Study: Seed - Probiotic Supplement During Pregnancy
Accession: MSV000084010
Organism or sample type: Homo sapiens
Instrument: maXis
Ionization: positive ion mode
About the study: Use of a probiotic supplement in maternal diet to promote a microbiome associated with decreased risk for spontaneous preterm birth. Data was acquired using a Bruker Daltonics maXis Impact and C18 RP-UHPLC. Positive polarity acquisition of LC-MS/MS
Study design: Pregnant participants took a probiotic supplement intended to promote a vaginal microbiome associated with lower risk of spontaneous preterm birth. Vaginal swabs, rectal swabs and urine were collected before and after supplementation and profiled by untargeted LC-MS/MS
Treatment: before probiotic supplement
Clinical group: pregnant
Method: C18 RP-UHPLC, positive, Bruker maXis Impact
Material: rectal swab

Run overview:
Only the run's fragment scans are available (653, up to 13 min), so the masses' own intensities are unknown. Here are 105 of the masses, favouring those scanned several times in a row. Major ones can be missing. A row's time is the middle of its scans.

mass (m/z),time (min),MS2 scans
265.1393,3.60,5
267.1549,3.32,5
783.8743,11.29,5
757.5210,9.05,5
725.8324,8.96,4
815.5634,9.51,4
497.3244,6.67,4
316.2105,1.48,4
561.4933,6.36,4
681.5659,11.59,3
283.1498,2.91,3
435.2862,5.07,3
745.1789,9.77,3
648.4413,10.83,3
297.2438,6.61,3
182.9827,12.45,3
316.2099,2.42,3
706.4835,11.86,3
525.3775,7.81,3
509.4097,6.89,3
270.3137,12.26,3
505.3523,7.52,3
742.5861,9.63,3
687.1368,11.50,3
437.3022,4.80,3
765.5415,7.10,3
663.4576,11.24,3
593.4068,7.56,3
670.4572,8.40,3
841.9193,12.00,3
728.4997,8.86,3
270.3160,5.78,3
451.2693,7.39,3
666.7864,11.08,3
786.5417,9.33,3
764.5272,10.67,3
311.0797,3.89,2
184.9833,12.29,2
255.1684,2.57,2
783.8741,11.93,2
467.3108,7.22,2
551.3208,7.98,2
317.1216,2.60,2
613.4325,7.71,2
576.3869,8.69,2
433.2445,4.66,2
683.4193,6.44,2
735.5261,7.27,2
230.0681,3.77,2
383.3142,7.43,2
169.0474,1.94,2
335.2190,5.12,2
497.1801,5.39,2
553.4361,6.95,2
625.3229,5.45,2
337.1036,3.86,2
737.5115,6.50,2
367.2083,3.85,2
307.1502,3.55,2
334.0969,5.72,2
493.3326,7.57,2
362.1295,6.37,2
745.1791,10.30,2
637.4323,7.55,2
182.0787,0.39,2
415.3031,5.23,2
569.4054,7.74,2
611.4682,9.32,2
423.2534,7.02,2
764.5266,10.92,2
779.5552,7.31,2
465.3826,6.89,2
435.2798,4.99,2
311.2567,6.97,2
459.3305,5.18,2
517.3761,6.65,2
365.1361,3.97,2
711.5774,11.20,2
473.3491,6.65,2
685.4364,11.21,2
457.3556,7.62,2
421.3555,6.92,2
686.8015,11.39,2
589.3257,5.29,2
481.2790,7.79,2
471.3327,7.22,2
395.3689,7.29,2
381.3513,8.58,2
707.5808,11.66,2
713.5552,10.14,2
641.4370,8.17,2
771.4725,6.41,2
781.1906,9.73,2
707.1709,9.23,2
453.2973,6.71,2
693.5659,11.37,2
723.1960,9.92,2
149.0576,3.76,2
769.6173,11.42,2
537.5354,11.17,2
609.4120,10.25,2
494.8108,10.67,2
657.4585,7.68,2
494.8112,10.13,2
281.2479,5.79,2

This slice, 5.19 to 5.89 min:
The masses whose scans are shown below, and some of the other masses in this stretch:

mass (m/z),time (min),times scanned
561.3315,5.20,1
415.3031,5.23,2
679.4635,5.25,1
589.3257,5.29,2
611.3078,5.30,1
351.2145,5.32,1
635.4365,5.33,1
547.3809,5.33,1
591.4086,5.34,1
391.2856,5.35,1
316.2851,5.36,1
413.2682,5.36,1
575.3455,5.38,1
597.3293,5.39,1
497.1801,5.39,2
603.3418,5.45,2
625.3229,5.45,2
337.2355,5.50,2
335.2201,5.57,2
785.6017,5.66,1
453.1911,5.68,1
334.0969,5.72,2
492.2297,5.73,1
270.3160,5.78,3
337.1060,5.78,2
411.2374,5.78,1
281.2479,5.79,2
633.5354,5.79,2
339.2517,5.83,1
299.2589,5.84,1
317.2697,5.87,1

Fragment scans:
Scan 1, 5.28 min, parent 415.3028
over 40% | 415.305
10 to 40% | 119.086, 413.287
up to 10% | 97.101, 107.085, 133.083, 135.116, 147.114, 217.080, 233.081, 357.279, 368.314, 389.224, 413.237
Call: Small ions: 135.116 C10H15+, 97.101 C7H13+.

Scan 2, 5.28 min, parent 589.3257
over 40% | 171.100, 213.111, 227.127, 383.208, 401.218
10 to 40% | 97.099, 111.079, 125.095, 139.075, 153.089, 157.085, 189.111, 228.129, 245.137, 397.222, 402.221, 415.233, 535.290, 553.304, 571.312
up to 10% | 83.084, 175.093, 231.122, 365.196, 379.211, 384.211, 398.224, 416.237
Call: Tentative composition C29H49O12+.
Peak assignments:
- 571.312: C29H47O11+
- 535.290: C29H43O9+
- 415.233: C21H35O8+
- 401.218: C20H33O8+
- 397.222: C21H33O7+
- 379.211: C21H31O6+
- 365.196: C20H29O6+
- 245.137: C12H21O5+
- 231.122: C11H19O5+
- 227.127: C12H19O4+
- 213.111: C11H17O4+
- 189.111: C9H17O4+
- 171.100: C9H15O3+
- 157.085: C8H13O3+
- 153.089: C9H13O2+
- 139.075: C8H11O2+
- 125.095: C8H13O+
- 111.079: C7H11O+
- 97.099: C7H13+
- 83.084: C6H11+

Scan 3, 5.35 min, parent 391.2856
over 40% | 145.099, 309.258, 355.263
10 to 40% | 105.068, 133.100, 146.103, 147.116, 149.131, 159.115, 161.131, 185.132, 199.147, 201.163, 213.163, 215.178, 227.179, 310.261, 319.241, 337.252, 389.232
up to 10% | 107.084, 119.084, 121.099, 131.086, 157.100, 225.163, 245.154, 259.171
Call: Level 2: 12-Ketolithocholic acid | C24H38O4 | [M+H]+ | O=C(O)CCC(C)C1CCC2C3CCC4CC(O)CCC4(C)C3CC(=O)C12C Regioisomers cannot be ruled out by MS2.
Peak assignments:
- 355.263: C24H35O2+
- 337.252: C24H33O+
- 319.241: C24H31+
- 309.258: C23H33+
- 245.154: C16H21O2+
- 227.179: C17H23+
- 215.178: C16H23+
- 213.163: C16H21+
- 201.163: C15H21+
- 199.147: C15H19+
- 185.132: C14H17+
- 161.131: C12H17+
- 159.115: C12H15+
- 157.100: C12H13+
- 149.131: C11H17+
- 147.116: C11H15+
- 145.099: C11H13+
- 133.100: C10H13+
- 131.086: C10H11+
- 121.099: C9H13+
- 119.084: C9H11+
- 107.084: C8H11+
- 105.068: C8H9+

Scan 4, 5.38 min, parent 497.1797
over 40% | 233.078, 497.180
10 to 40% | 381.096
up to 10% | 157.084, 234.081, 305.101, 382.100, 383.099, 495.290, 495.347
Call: Likely formula C25H30O9 ([M+Na]+, ion C25H30NaO9+).

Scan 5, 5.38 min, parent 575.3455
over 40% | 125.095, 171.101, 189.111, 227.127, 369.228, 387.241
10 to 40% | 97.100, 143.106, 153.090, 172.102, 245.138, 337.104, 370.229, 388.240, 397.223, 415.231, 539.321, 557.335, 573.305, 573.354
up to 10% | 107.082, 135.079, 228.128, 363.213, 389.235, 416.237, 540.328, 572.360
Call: Tentative composition C29H51O11+.
Peak assignments:
- 539.321: C29H47O9+
- 415.231: C21H35O8+
- 397.223: C21H33O7+
- 369.228: C20H33O6+
- 245.138: C12H21O5+
- 227.127: C12H19O4+
- 189.111: C9H17O4+
- 171.101: C9H15O3+
- 153.090: C9H13O2+
- 143.106: C8H15O2+
- 135.079: C9H11O+
- 125.095: C8H13O+
- 97.100: C7H13+

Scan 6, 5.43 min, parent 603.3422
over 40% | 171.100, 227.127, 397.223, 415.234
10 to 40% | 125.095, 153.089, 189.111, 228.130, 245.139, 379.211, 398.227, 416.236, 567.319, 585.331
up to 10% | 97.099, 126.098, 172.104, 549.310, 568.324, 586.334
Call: Tentative composition C30H51O12+.
Peak assignments:
- 415.234: C21H35O8+
- 397.223: C21H33O7+
- 379.211: C21H31O6+
- 245.139: C12H21O5+
- 227.127: C12H19O4+
- 189.111: C9H17O4+
- 171.100: C9H15O3+
- 153.089: C9H13O2+
- 125.095: C8H13O+
- 97.099: C7H13+

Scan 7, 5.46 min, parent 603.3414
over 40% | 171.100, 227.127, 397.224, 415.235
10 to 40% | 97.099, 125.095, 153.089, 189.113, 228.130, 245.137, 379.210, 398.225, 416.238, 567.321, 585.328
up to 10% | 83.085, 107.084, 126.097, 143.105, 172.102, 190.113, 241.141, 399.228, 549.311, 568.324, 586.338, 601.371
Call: Tentative composition C30H51O12+.
Peak assignments:
- 585.328: C30H49O11+
- 379.210: C21H31O6+
- 245.137: C12H21O5+
- 241.141: C13H21O4+
- 227.127: C12H19O4+
- 189.113: C9H17O4+
- 171.100: C9H15O3+
- 153.089: C9H13O2+
- 143.105: C8H15O2+
- 125.095: C8H13O+
- 97.099: C7H13+

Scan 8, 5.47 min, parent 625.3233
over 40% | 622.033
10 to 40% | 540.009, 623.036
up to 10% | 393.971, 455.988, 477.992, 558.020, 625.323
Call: Tentative composition C30H50NaO12+. This ion alone may not settle the call. Some main peaks are unassigned, so the spectrum may be mixed.

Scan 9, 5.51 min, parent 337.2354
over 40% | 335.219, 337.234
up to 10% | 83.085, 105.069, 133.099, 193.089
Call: Small ions: 83.085 C6H11+. Formula candidates: C20H33O4+ 0.23.

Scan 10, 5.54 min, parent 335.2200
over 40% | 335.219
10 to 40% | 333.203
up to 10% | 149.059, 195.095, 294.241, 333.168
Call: Tentative composition C18H32NaO4+. A better scan would help confirm this.

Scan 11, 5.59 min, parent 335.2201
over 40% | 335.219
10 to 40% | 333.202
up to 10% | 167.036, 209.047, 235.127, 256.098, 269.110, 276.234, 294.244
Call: Tentative composition C20H31O4+. A better scan would help confirm this.

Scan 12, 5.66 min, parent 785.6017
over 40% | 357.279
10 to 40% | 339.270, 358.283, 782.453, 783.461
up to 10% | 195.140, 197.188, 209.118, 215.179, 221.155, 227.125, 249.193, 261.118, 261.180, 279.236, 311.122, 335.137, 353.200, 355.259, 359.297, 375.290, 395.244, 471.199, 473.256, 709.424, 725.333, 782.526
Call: Tentative composition C48H81O8+. Estimated probability 0.71.
Peak assignments:
- 395.244: C22H35O6+
- 375.290: C24H39O3+
- 357.279: C24H37O2+
- 355.259: C24H35O2+
- 335.137: C25H19O+
- 311.122: C19H19O4+
- 261.180: C17H25O2+
- 227.125: C12H19O4+
- 215.179: C16H23+
- 197.188: C13H25O+

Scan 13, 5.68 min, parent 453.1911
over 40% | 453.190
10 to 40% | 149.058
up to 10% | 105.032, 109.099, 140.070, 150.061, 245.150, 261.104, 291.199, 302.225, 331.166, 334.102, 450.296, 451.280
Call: Formula candidates: C22H30KN4O4+ 0.76. The first would be C22H30N4O4 as [M+K]+. Under C22H30KN4O4+: peaks explained: 261.104 C17H18K+, 149.058 C9H9O2+, 140.070 C7H10NO2+, 109.099 C8H13+, 105.032 C7H5O+.

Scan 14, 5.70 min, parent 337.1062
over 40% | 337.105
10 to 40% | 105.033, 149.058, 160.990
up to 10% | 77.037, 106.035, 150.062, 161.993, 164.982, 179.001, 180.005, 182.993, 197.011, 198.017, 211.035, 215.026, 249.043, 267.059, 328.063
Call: [M+Na]+ of C18H18O5, probably Diethylene glycol dibenzoate, O=C(OCCOCCOC(=O)c1ccccc1)c1ccccc1. Estimated probability 0.86.
Peak assignments:
- 337.105: C18H18NaO5+ (precursor)
- 149.058: C9H9O2+ (piece *CCOC(=O)c1ccccc1)
- 105.033: C7H5O+ benzoyl
Candidates for C18H18O5 [M+Na]+, with the chance of each:
- Diethylene glycol dibenzoate, O=C(OCCOCCOC(=O)c1ccccc1)c1ccccc1 86%
- none of these 14%

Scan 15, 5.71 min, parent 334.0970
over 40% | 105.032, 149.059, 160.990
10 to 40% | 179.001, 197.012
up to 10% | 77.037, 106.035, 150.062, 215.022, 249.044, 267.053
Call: No confident match or formula.

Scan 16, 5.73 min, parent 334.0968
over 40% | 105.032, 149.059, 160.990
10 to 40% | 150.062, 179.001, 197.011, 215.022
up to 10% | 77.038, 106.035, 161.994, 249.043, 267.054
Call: No annotation.

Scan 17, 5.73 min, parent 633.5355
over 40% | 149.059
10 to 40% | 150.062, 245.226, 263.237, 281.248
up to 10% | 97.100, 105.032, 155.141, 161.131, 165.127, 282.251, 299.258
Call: Tentative composition C36H73O8+. A better scan would help confirm this. Estimated probability 0.77.
Peak assignments:
- 299.258: C18H35O3+
- 281.248: C18H33O2+
- 263.237: C18H31O+
- 245.226: C18H29+
- 149.059: C9H9O2+

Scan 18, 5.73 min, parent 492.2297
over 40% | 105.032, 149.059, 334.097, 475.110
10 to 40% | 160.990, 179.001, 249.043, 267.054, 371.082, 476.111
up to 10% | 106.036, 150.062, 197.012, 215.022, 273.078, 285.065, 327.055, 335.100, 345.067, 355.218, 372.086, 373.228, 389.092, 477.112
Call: Tentative composition C25H34NO9+. This ion alone may not settle the call. Some main peaks are unassigned, so the spectrum may be mixed.

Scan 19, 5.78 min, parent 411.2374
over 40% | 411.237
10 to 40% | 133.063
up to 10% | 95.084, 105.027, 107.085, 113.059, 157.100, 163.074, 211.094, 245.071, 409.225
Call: Small ions: 107.085 C8H11+. Formula candidates: C17H35N2O9+ 0.09.

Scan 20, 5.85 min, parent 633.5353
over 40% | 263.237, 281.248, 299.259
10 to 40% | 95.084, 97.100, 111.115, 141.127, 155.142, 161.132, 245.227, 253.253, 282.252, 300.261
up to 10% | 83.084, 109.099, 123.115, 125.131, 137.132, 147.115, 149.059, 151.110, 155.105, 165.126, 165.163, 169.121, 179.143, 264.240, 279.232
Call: The ion is C36H73O8+. Estimated probability 0.99.
Peak assignments:
- 299.259: C18H35O3+
- 281.248: C18H33O2+
- 279.232: C18H31O2+
- 263.237: C18H31O+
- 253.253: C17H33O+
- 245.227: C18H29+
- 179.143: C12H19O+
- 169.121: C10H17O2+
- 165.163: C12H21+
- 165.126: C11H17O+
- 161.132: C12H17+
- 155.142: C10H19O+
- 155.105: C9H15O2+
- 151.110: C10H15O+
- 149.059: C9H9O2+
- 147.115: C11H15+
- 141.127: C9H17O+
- 137.132: C10H17+
- 125.131: C9H17+
- 123.115: C9H15+
- 111.115: C8H15+
- 109.099: C8H13+
- 97.100: C7H13+
- 95.084: C7H11+
- 83.084: C6H11+

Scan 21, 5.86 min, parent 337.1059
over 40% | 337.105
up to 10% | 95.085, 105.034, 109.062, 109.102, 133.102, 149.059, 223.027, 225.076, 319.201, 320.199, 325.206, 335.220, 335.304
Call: The ion is C18H18NaO5+. A better scan would help confirm this. Estimated probability 0.91.
Peak assignments:
- 337.105: C18H18NaO5+ (precursor)
- 225.076: C11H13O5+
- 149.059: C9H9O2+
- 109.102: C8H13+
- 105.034: C7H5O+
- 95.085: C7H11+

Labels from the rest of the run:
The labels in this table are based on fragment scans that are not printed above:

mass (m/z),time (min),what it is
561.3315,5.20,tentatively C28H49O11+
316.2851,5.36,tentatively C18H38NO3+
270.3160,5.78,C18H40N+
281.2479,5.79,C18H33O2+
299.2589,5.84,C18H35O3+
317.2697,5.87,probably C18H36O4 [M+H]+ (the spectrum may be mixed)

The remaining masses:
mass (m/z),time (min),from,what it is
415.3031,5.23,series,"likely an ethoxylated polymer, one of a series 44.026 Da apart in neutral mass"
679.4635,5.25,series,"likely an ethoxylated polymer, one of a series 44.026 Da apart in neutral mass"
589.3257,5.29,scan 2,tentatively C29H49O12+
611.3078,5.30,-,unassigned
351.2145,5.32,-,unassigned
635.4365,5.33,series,"likely an ethoxylated polymer, one of a series 44.026 Da apart in neutral mass"
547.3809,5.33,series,"likely an ethoxylated polymer, one of a series 44.026 Da apart in neutral mass"
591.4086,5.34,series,"likely an ethoxylated polymer, one of a series 44.026 Da apart in neutral mass"
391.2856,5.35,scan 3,"putatively 12-Ketolithocholic acid, C24H38O4 [M+H]+"
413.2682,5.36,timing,probably [M+Na]+ of the molecule that gives 391.2856 (putatively 12-Ketolithocholic acid)
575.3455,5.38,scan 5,tentatively C29H51O11+
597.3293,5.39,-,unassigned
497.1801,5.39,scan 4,probably C25H30O9 [M+Na]+
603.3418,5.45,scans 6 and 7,tentatively C30H51O12+
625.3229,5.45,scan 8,tentatively C30H50NaO12+ (the spectrum may be mixed)
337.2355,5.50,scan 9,unassigned
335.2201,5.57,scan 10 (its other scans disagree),tentatively C18H32NaO4+
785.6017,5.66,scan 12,tentatively C48H81O8+
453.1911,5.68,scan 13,unassigned
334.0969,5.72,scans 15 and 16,unassigned
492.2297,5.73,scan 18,tentatively C25H34NO9+ (the spectrum may be mixed)
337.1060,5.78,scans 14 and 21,"likely Diethylene glycol dibenzoate, C18H18O5 [M+Na]+, usually a lab contaminant"
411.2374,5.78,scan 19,unassigned
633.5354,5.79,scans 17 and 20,tentatively C36H73O8+
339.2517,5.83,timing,probably [M+Na]+ of the molecule that gives 317.2697 (C18H36O4)

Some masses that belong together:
- At 5.35 min, 2 masses probably come from one molecule, putatively 12-Ketolithocholic acid (C24H38O4): 391.2856 [M+H]+ and 413.2682 [M+Na]+.
- At 5.87 min, 2 masses probably come from one molecule, C18H36O4: 317.2697 [M+H]+ and 339.2517 [M+Na]+.